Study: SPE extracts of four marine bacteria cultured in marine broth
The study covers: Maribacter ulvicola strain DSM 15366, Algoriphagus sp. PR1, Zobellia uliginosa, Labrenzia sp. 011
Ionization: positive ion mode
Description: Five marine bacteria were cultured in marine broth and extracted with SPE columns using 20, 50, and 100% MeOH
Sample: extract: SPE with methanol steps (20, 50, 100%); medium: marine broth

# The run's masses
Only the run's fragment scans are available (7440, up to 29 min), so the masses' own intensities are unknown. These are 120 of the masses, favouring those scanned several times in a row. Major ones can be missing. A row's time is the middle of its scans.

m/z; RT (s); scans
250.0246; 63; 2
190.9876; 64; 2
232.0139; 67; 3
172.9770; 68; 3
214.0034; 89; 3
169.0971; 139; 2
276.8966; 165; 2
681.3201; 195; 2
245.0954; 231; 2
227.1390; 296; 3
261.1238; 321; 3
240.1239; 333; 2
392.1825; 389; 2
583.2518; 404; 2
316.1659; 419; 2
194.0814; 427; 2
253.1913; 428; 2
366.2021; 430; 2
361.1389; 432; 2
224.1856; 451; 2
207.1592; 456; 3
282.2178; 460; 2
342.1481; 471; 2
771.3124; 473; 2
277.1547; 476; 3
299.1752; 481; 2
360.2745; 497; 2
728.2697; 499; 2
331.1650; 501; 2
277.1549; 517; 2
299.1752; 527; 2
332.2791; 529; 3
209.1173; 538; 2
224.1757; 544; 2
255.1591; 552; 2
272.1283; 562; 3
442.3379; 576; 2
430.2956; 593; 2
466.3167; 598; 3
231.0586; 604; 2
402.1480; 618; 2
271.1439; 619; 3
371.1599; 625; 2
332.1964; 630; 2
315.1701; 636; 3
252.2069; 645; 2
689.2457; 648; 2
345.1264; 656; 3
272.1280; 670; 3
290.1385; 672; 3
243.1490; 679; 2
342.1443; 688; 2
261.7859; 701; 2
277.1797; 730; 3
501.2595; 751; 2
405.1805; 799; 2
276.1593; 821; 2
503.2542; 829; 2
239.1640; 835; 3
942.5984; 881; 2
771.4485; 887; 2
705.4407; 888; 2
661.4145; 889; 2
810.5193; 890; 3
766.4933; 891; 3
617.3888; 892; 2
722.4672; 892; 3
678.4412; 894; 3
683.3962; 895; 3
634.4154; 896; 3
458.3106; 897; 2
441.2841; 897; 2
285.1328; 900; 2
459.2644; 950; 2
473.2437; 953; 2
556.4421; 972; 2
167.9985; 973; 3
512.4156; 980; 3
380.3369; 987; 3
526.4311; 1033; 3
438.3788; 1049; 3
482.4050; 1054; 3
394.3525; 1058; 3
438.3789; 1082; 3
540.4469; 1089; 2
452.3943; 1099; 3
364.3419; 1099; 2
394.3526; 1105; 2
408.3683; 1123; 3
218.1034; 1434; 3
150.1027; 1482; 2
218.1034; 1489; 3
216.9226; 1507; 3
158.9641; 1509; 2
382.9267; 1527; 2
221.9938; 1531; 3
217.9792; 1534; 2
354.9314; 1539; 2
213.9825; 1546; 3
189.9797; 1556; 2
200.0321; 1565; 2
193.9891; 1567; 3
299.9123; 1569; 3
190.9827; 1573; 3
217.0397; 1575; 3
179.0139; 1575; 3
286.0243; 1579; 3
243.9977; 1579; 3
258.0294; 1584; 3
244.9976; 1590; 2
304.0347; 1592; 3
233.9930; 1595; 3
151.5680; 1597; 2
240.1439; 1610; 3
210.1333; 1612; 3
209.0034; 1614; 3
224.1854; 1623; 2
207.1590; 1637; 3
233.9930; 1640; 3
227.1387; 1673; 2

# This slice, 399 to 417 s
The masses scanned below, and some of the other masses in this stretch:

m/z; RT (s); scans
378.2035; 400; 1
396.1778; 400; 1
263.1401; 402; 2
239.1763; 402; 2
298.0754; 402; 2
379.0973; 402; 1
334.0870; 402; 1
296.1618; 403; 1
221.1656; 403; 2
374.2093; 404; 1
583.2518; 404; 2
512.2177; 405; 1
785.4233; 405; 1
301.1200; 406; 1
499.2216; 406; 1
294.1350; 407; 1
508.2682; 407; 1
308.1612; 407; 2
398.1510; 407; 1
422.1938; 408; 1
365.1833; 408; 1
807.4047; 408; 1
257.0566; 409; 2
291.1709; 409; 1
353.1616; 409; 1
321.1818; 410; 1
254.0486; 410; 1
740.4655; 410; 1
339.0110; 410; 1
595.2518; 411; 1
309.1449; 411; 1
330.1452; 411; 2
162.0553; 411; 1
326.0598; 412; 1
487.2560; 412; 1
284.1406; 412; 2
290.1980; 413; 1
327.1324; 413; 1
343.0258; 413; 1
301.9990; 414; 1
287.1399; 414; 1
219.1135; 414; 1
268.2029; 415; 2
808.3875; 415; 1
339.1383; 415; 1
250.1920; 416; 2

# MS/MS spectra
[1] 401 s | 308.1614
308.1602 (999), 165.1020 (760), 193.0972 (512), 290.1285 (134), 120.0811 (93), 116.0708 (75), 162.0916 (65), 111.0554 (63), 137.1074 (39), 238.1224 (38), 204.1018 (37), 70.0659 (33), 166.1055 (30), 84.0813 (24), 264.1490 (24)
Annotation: Ion formula probably C15H22N3O4+. Another ion of the same compound would help confirm this.

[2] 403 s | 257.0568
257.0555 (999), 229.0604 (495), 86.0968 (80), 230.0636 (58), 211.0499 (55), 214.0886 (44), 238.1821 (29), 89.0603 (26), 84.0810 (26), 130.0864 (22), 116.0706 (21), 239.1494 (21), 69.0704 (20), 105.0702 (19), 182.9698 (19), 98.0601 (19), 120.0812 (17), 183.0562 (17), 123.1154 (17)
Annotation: Candidate ion formulas, none certain: C13H9N2O4+, score 0.27. Low-mass fragments fit 89.0603 C4H9O2+.

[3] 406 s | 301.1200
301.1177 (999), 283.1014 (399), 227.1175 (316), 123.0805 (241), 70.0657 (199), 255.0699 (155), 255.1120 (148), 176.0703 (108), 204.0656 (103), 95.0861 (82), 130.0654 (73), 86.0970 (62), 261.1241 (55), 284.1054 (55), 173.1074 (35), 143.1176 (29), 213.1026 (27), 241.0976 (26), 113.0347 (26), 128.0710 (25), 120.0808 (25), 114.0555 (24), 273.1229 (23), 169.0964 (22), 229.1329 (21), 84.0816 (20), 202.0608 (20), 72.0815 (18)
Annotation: Low-mass fragments fit 173.1074 C11H13N2+, 130.0654 C9H8N+, 95.0861 C7H11+, 86.0970 C5H12N+, 70.0657 C4H8N+. Possible markers: 130.0654 (indole methylene), 86.0970 (leucine or isoleucine immonium), 70.0657 (proline immonium).

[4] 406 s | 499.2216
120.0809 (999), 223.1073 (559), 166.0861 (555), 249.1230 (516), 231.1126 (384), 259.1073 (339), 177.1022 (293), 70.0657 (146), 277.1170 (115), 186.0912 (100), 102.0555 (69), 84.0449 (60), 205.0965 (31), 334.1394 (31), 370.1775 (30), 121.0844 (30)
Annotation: Candidate ion formulas, none certain: C30H31N2O5+, score 0.09. Low-mass fragments fit 120.0809 C8H10N+, 102.0555 C4H8NO2+, 84.0449 C4H6NO+, 70.0657 C4H8N+. Possible markers: 120.0809 (phenylalanine immonium).

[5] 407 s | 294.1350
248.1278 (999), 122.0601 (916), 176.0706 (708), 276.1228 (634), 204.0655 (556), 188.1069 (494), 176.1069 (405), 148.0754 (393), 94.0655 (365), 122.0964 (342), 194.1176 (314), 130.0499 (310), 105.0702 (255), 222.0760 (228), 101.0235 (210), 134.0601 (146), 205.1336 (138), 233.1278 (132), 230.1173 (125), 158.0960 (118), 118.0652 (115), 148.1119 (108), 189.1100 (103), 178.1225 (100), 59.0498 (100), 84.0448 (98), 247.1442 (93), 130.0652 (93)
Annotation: Ion formula probably C15H20NO5+.

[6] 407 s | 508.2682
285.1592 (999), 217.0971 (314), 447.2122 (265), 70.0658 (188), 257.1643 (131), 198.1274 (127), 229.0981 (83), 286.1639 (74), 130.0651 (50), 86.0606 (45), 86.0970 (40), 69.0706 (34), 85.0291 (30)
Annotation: Low-mass fragments fit 130.0651 C9H8N+, 70.0658 C4H8N+. Possible markers: 70.0658 (proline immonium).

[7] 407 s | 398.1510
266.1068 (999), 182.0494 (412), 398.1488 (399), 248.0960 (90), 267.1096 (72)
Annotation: [M+H]+ of C16H23N5O5S, probably 2-Methylthioribosyl-trans-zeatin, CSc1nc(NCC=C(C)CO)c2ncn(C3OC(CO)C(O)C3O)c2n1.
Chance of each structure for C16H23N5O5S [M+H]+:
2-Methylthioribosyl-trans-zeatin, CSc1nc(NCC=C(C)CO)c2ncn(C3OC(CO)C(O)C3O)c2n1, p=0.71
something else, p=0.29

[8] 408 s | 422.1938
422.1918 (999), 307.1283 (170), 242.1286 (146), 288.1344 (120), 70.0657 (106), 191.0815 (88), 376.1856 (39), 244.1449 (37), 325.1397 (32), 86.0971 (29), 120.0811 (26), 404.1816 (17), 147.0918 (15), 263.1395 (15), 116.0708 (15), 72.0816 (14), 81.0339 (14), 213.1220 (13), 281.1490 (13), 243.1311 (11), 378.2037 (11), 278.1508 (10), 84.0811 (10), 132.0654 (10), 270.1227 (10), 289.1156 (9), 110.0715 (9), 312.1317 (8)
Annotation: Candidate ion formulas, none certain: C20H28N3O7+, score 0.36. Low-mass fragments fit 147.0918 C9H11N2+, 120.0811 C8H10N+, 116.0708 C5H10NO2+, 86.0971 C5H12N+, 70.0657 C4H8N+. Possible markers: 120.0811 (phenylalanine immonium), 86.0971 (leucine or isoleucine immonium), 70.0657 (proline immonium).

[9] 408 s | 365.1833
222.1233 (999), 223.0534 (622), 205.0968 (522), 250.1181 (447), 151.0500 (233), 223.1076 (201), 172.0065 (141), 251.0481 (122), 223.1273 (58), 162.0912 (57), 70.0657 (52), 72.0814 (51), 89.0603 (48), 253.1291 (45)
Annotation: Ion formula probably C17H25N4O5+. Likely class: Carboxylic acids and derivatives.

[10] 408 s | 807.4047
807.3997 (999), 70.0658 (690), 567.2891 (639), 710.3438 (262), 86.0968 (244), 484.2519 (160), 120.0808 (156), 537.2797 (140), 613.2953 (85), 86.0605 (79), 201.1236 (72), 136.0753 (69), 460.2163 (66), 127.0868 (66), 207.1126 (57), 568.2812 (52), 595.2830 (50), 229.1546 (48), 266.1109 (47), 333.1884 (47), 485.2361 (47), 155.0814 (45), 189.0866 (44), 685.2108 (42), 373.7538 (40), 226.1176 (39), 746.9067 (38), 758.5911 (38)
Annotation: Low-mass fragments fit 127.0868 C6H11N2O+, 120.0808 C8H10N+, 86.0968 C5H12N+, 86.0605 C4H8NO+, 70.0658 C4H8N+. Possible markers: 120.0808 (phenylalanine immonium), 86.0968 (leucine or isoleucine immonium), 70.0658 (proline immonium).

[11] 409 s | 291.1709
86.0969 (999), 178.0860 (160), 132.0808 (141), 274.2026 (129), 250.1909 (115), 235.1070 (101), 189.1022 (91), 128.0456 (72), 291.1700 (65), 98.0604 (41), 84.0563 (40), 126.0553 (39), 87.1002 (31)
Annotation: Assigned product ions: 178.0860 C10H12NO2+, 132.0808 C9H10N+, 86.0969 C5H12N+. C16H23N2O3+; most likely C16H22N2O3 as [M+H]+. No structure assigned.

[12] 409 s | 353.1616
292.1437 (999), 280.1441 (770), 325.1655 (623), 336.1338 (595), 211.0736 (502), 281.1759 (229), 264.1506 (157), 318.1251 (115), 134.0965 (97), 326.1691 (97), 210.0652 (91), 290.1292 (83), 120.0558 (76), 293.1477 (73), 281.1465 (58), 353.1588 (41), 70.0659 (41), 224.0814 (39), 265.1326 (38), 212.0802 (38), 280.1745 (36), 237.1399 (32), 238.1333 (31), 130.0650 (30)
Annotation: Candidate ion formulas, none certain: C19H21N4O3+, score 0.78. The first would be C19H20N4O3 as [M+H]+. Neutral losses: NH3 to 336.1338, CO to 325.1655, H2O + NH3 to 318.1251. Low-mass fragments fit 134.0965 C9H12N+.

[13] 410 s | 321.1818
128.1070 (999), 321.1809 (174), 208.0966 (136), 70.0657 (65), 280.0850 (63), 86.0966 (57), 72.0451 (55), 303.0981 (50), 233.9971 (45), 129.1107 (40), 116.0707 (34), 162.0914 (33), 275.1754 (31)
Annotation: Fragment formulas: 208.0966 C11H14NO3+, 128.1070 C7H14NO+, 86.0966 C5H12N+, 70.0657 C4H8N+. C17H25N2O4+; most likely C17H24N2O4 as [M+H]+. No structure assigned. Likely class: Carboxylic acids and derivatives.
Chance of each structure for C17H24N2O4 [M+H]+:
CC(=O)NC(CC(C)C)C(=O)NC(Cc1ccccc1)C(=O)O, p=0.14
something else, p=0.86

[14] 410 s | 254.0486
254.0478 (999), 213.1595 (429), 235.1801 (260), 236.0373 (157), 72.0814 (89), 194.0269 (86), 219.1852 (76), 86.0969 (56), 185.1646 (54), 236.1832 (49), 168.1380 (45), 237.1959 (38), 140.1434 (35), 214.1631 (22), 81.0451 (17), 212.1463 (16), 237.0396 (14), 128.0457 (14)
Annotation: Neutral losses: H2O to 236.0373, C2H4O2 to 194.0269.

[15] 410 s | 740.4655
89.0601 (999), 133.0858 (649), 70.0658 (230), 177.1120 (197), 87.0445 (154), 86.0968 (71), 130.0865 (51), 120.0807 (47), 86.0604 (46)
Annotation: The ion is C32H70NO17+.

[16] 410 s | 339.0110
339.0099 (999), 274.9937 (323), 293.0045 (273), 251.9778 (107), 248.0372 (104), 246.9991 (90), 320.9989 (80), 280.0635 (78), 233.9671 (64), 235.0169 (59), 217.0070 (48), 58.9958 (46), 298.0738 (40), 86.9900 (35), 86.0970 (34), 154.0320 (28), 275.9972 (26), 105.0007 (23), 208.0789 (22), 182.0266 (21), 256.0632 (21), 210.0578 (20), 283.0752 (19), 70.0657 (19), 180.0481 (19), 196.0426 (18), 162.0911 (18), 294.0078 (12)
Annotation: Candidate ion formulas, none certain: C13H11N2O5S2+, score 0.41. Neutral losses: CH2O2 to 293.0045, CH2O2 + H2O to 274.9937. Low-mass fragments fit 86.0970 C5H12N+, 70.0657 C4H8N+.

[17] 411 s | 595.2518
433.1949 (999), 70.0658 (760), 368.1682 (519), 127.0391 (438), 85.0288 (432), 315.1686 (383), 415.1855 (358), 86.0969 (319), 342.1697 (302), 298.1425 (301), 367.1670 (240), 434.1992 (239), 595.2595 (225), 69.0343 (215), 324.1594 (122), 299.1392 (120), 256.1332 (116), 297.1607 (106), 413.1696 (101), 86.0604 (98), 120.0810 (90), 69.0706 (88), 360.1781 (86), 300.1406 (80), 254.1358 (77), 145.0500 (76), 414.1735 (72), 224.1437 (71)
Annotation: Low-mass fragments fit 127.0391 C6H7O3+, 86.0969 C5H12N+, 85.0288 C4H5O2+, 70.0658 C4H8N+, 69.0343 C4H5O+. Possible markers: 86.0969 (leucine or isoleucine immonium), 70.0658 (proline immonium).

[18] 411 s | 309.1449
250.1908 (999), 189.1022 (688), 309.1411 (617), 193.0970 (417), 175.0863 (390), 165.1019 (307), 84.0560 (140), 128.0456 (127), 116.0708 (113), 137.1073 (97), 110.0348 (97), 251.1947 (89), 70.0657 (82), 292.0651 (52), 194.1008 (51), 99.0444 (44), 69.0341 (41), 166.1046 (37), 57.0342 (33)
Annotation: Low-mass fragments fit 137.1073 C8H13N2+, 116.0708 C5H10NO2+, 70.0657 C4H8N+.

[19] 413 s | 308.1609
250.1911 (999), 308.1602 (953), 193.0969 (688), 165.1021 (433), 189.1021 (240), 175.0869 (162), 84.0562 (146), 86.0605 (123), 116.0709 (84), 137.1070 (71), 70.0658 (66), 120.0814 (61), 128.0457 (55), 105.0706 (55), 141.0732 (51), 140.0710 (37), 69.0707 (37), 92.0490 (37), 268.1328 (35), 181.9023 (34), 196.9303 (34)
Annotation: Low-mass fragments fit 137.1070 C8H13N2+, 120.0814 C8H10N+, 116.0709 C5H10NO2+, 86.0605 C4H8NO+, 70.0658 C4H8N+.

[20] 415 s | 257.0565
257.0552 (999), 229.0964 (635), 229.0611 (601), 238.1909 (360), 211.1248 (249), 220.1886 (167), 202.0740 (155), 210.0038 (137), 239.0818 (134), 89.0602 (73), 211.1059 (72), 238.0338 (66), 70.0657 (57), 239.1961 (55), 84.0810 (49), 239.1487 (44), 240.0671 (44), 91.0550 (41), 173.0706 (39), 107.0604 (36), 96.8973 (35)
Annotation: Neutral losses: CO to 229.0611. Low-mass fragments fit 91.0550 C7H7+, 89.0602 C4H9O2+.

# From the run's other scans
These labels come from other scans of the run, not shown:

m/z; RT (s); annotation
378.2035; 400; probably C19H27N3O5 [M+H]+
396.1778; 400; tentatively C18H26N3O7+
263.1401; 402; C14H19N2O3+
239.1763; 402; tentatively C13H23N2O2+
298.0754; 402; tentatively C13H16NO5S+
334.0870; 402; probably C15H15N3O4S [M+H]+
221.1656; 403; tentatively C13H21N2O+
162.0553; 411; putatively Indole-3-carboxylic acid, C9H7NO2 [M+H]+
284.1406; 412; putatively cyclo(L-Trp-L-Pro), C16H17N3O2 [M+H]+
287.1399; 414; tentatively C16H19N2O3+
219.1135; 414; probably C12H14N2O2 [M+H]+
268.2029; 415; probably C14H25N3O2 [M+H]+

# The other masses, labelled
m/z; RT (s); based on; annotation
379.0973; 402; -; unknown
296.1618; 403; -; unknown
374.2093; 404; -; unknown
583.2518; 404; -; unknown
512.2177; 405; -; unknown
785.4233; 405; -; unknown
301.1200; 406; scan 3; unknown
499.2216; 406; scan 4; unknown
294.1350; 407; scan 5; tentatively C15H20NO5+
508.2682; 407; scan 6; unknown
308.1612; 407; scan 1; tentatively C15H22N3O4+
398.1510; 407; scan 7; likely 2-Methylthioribosyl-trans-zeatin, C16H23N5O5S [M+H]+
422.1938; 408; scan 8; unknown
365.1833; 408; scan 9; tentatively C17H25N4O5+
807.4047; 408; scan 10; unknown
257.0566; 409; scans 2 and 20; unknown
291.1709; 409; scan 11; probably C16H22N2O3 [M+H]+
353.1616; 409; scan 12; unknown
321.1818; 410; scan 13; probably C17H24N2O4 [M+H]+
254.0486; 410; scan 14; unknown
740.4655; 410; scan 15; C32H70NO17+
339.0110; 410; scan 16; unknown
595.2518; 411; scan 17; unknown
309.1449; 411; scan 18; unknown
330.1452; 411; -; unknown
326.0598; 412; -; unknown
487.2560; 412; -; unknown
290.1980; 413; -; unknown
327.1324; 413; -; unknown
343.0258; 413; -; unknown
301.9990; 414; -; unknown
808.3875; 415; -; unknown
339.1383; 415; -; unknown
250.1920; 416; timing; probably [M+H-H2O]+ of the molecule that gives 268.2029 (C14H25N3O2)

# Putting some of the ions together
- At 415 s, 2 masses probably come from one molecule, C14H25N3O2: 268.2029 [M+H]+ and 250.1920 [M+H-H2O]+.